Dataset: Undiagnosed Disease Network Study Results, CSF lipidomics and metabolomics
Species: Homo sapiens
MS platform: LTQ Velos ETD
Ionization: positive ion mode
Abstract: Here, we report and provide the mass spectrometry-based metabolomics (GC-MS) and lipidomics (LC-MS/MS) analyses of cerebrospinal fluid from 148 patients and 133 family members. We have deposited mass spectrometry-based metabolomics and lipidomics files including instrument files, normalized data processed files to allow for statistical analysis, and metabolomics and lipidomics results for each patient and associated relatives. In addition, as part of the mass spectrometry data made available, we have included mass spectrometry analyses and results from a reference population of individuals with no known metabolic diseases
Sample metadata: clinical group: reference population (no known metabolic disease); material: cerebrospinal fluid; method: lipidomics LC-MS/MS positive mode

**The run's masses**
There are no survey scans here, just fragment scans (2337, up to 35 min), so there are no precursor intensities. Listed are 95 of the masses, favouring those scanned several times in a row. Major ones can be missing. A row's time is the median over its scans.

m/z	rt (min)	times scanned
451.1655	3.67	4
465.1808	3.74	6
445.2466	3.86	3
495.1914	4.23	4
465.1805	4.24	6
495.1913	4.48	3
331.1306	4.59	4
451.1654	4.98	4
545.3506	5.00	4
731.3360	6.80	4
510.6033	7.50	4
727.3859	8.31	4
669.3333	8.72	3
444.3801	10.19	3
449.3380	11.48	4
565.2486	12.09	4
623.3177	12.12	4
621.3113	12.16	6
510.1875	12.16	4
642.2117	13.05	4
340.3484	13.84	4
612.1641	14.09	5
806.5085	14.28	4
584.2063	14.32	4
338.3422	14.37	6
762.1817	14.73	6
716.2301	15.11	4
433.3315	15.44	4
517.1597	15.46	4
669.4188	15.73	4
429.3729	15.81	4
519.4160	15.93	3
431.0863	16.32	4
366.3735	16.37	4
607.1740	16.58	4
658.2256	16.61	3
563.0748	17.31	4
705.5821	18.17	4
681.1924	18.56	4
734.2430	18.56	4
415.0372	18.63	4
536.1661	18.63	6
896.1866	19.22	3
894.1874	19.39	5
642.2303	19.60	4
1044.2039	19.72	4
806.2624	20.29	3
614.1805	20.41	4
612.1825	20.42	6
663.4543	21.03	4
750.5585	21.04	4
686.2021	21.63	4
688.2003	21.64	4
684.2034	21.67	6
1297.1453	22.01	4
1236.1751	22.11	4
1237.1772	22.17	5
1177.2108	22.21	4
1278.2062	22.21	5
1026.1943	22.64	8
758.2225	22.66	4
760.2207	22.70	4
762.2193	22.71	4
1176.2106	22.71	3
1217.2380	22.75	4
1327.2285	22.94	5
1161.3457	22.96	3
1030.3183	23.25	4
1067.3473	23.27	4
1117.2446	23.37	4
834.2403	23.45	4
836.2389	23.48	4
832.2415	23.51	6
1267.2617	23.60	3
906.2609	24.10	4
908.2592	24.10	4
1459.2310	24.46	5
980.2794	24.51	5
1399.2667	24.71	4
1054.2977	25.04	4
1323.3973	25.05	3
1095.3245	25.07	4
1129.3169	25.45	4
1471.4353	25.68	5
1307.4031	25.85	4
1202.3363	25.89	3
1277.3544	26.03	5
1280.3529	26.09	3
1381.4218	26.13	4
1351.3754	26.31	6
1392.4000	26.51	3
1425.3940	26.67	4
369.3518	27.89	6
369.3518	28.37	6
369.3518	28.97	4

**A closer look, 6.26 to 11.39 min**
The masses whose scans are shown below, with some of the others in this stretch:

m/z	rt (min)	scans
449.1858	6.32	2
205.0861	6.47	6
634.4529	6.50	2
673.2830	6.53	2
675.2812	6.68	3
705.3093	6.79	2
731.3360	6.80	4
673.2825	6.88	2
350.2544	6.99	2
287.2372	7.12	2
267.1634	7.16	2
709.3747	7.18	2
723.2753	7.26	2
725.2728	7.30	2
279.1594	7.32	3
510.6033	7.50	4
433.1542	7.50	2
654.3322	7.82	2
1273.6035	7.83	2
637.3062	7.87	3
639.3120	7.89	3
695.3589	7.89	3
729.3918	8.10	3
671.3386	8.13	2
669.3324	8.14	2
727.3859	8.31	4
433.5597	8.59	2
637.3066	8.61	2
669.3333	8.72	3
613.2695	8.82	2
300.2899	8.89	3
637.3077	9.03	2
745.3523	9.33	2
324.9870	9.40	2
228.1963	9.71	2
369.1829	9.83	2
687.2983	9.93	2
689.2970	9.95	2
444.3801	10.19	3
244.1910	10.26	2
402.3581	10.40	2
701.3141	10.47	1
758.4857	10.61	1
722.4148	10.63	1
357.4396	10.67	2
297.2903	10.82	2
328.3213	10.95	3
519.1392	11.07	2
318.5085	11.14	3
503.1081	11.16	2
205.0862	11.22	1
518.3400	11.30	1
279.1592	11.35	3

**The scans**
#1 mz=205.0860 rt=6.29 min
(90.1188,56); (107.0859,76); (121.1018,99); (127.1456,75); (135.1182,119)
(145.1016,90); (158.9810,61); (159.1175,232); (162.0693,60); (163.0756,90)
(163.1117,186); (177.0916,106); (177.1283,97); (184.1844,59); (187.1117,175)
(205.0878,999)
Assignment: Tentative composition C12H13O3+. This scan alone may not settle the call.

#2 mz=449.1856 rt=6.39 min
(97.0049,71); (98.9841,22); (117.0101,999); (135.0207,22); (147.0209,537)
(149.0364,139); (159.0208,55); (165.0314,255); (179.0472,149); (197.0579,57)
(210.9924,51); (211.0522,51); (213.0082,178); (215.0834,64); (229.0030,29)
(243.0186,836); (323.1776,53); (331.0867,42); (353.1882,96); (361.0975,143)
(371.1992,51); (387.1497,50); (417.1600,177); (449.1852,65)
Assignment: Tentative composition C20H35O7P2+. Confidence 0.58.
Peak formulas, by exact mass: m/z 449.1852 precursor | m/z 417.1600 C19H31O6P2+ loss of CH4O | m/z 387.1497 C18H29O5P2+ loss of C2H6O2 | m/z 361.0975 C15H23O6P2+ loss of C5H12O | m/z 353.1882 C19H30O4P+ loss of CH5O3P | m/z 331.0867 C14H21O5P2+ loss of C6H14O2 | m/z 323.1776 C18H28O3P+ loss of C2H7O4P | m/z 243.0186 C6H13O6P2+ | m/z 215.0834 C10H16O3P+ | m/z 213.0082 C5H11O5P2+ | m/z 211.0522 C10H12O3P+ | m/z 210.9924 C5H9O5P2+ | m/z 179.0472 C6H12O4P+ | m/z 165.0314 C5H10O4P+ | m/z 159.0208 C6H8O3P+ | m/z 149.0364 C5H10O3P+ | m/z 147.0209 C5H8O3P+ | m/z 97.0049 CH6O3P+

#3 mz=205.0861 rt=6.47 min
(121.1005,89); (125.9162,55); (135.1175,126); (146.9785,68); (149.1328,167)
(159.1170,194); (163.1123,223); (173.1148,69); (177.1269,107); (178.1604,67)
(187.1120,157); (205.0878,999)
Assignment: Not annotated.

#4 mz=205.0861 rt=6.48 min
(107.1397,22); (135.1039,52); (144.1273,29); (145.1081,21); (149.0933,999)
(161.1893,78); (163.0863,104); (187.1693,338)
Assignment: Composition C12H13O3+; not identified further. This scan alone may not settle the call. Some main peaks are unassigned, so the spectrum may be mixed.

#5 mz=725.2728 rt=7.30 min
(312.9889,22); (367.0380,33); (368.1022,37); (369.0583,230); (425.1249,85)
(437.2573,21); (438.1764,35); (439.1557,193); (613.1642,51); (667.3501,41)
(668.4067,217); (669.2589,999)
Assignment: Candidate ion formulas, none certain: C28H45N4O18+ 0.08.

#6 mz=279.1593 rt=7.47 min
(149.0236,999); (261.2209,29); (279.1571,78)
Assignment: Tentatively Dibutyl phthalate, CCCCOC(=O)c1ccccc1C(=O)OCCCC or a related isomer (C16H22O4, [M+H]+). Confidence 0.52. Likely class: Benzene and substituted derivatives.
Peak formulas, by exact mass: m/z 279.1571 precursor | m/z 149.0236 C8H5O3+ loss of C8H18O

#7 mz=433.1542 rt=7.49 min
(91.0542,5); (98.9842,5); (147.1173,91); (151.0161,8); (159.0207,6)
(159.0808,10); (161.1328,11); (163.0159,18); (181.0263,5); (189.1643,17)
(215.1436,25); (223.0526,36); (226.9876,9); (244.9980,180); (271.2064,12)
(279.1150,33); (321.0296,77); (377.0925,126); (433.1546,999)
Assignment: Candidate ion formulas, none certain: C19H31O7P2+ 0.37; C24H27NaO4P+ 0.11. Mass differences fit C4H8 to 377.0925. By mass alone: 161.1328 C12H17+, 147.1173 C11H15+.

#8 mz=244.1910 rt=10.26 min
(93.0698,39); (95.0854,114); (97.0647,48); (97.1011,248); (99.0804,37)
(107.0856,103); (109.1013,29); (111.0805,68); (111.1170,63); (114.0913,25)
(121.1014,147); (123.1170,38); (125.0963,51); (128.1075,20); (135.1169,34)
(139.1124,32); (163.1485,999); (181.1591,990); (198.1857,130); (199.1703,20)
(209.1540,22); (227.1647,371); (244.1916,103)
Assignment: Composition C13H26NO3+; not identified further. Confidence 1.00.
Peak formulas, by exact mass: m/z 244.1916 precursor | m/z 227.1647 C13H23O3+ loss of NH3 | m/z 198.1857 C12H24NO+ loss of CH2O2 | m/z 181.1591 C12H21O+ loss of CH5NO2 | m/z 163.1485 C12H19+ | m/z 125.0963 C8H13O+ loss of C5H13NO2 | m/z 121.1014 C9H13+ | m/z 111.1170 C8H15+ loss of C5H11NO3 | m/z 111.0805 C7H11O+ loss of C6H15NO2 | m/z 107.0856 C8H11+ | m/z 97.1011 C7H13+ loss of C6H13NO3 | m/z 97.0647 C6H9O+ loss of C7H17NO2 | m/z 95.0854 C7H11+ loss of C6H15NO3

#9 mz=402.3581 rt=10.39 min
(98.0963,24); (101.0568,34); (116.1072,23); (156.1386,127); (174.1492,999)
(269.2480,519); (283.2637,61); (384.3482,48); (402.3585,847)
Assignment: Ion C23H48NO4+, likely [M+H]+ of C23H47NO4; structure open. Confidence 0.98.
Peak formulas, by exact mass: m/z 402.3585 precursor | m/z 384.3482 C23H46NO3+ loss of H2O | m/z 283.2637 C18H35O2+ loss of C5H13NO2 | m/z 269.2480 C17H33O2+ loss of C6H15NO2 | m/z 174.1492 C9H20NO2+ | m/z 156.1386 C9H18NO+

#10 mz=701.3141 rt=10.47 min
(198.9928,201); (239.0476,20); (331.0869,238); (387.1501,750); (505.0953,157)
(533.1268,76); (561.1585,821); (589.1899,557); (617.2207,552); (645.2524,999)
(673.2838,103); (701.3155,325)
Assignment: Candidate ion formulas, none certain: C35H50NaO13+ 0.18. Mass differences fit C2H4 to 673.2838, C4H8 to 645.2524.

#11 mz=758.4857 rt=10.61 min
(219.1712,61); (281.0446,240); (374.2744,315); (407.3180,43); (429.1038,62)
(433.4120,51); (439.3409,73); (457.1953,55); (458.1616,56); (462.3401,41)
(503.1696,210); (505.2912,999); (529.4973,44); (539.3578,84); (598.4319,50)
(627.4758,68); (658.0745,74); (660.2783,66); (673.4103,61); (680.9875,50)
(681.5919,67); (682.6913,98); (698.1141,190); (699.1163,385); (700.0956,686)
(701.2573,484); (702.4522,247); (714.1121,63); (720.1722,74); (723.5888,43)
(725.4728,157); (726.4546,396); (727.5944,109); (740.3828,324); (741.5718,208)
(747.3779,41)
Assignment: Tentative composition C44H64N5O6+. Another ion of the same compound would help confirm this.

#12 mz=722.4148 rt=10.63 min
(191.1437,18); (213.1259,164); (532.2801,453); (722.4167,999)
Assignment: [M+Na]+ of C42H57N3O6; best candidate, uncertain: Antioxidant TH-1790, Cc1cc(C(C)(C)C)c(O)c(C)c1Cn1c(=O)n(Cc2c(C)cc(C(C)(C)C)c(O)c2C)c(=O)n(Cc2c(C)cc(C(C)(C)C)c(O)c2C)c1=O. Confidence 0.57. Likely class: Benzene and substituted derivatives.
Structure candidates for C42H57N3O6 [M+Na]+, most likely first: Antioxidant TH-1790, Cc1cc(C(C)(C)C)c(O)c(C)c1Cn1c(=O)n(Cc2c(C)cc(C(C)(C)C)c(O)c2C)c(=O)n(Cc2c(C)cc(C(C)(C)C)c(O)c2C)c1=O, p=0.57 | CCc1cc(Cn2c(=O)n(Cc3cc(CC)c(O)c(C(C)(C)C)c3)c(=O)n(Cc3cc(CC)c(O)c(C(C)(C)C)c3)c2=O)cc(C(C)(C)C)c1O, p=0.04 | CC(C)c1cc(Cn2c(=O)n(Cc3cc(C(C)C)c(O)c(C(C)C)c3)c(=O)n(Cc3cc(C(C)C)c(O)c(C(C)C)c3)c2=O)cc(C(C)C)c1O, p=0.04 | other, p=0.35
Peak formulas, by exact mass: m/z 722.4167 precursor | m/z 213.1259 C13H18NaO+ | m/z 191.1437 C13H19O+

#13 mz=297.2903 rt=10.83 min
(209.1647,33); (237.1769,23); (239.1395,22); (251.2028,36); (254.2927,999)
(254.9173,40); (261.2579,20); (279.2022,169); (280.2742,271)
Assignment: Composition C18H37N2O+; not identified further. This scan alone may not settle the call. Some main peaks are unassigned, so the spectrum may be mixed.

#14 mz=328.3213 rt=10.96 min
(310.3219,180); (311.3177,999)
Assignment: Tentative composition C20H42NO2+. Confidence 0.63.

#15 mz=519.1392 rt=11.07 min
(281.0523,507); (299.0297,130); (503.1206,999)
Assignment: Likely siloxane background ion. This scan alone may not settle the call. Confidence 0.93.

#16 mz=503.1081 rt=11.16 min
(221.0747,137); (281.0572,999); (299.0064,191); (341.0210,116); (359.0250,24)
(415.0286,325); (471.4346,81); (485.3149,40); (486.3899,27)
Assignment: Likely siloxane background ion. This scan alone may not settle the call. Confidence 0.93.

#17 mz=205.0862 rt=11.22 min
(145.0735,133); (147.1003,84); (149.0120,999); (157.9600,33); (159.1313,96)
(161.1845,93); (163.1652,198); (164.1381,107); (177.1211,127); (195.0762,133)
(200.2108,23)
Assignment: Tentative composition C12H13O3+. This scan alone may not settle the call. Some main peaks are unassigned, so the spectrum may be mixed.

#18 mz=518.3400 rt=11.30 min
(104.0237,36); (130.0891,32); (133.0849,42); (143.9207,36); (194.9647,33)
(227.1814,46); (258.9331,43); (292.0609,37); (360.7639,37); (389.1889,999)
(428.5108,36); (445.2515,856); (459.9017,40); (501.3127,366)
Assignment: Tentative composition C30H49NO4P+. Another ion of the same compound would help confirm this. Confidence 0.66.
Peak formulas, by exact mass: m/z 501.3127 C30H46O4P+ loss of NH3 | m/z 445.2515 C26H38O4P+ loss of C4H11N | m/z 389.1889 C22H30O4P+ loss of C8H19N

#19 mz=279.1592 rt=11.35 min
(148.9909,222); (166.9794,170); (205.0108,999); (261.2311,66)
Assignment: Composition C16H23O4+; not identified further. This scan alone may not settle the call. Some main peaks are unassigned, so the spectrum may be mixed.

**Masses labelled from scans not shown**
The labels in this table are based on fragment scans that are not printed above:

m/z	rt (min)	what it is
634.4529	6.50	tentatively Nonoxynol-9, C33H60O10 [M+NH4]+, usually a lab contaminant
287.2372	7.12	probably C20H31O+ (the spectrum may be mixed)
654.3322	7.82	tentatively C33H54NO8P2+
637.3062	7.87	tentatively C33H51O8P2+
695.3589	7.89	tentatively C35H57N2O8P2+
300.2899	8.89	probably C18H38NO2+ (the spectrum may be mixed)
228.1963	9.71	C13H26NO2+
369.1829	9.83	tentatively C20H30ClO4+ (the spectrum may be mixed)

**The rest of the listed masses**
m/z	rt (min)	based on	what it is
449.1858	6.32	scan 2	tentatively C20H35O7P2+
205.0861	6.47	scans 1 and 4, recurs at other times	tentatively C12H13O3+ (perhaps background, or a peak's tail)
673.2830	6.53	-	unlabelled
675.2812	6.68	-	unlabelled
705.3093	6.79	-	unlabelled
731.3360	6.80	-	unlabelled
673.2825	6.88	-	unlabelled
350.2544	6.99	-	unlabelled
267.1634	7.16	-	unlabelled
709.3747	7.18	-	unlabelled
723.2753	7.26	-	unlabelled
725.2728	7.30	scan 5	unlabelled
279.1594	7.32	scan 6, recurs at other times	tentatively Dibutyl phthalate or an isomer, C16H22O4 [M+H]+, usually a lab contaminant (perhaps background, or a peak's tail)
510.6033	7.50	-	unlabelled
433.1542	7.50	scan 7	unlabelled
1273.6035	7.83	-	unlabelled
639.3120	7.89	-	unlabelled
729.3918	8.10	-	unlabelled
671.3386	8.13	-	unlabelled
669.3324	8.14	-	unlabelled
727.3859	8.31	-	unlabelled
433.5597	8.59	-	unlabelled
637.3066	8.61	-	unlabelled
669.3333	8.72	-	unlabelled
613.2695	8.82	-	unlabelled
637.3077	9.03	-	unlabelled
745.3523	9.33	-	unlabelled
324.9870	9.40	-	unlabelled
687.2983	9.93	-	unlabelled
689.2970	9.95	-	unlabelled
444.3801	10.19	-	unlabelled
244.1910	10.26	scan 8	C13H26NO3+
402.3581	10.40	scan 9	probably C23H47NO4 [M+H]+
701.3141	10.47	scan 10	unlabelled
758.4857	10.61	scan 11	tentatively C44H64N5O6+
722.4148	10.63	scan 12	tentatively Antioxidant TH-1790, C42H57N3O6 [M+Na]+, usually a lab contaminant
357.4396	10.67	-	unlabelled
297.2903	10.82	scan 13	probably C18H37N2O+ (the spectrum may be mixed)
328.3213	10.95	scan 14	tentatively C20H42NO2+
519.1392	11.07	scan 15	probably a siloxane background ion
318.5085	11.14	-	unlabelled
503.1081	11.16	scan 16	probably a siloxane background ion
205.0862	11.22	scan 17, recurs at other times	tentatively C12H13O3+ (the spectrum may be mixed) (perhaps background, or a peak's tail)
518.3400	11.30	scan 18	tentatively C30H49NO4P+
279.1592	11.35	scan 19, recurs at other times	probably C16H23O4+ (the spectrum may be mixed) (perhaps background, or a peak's tail)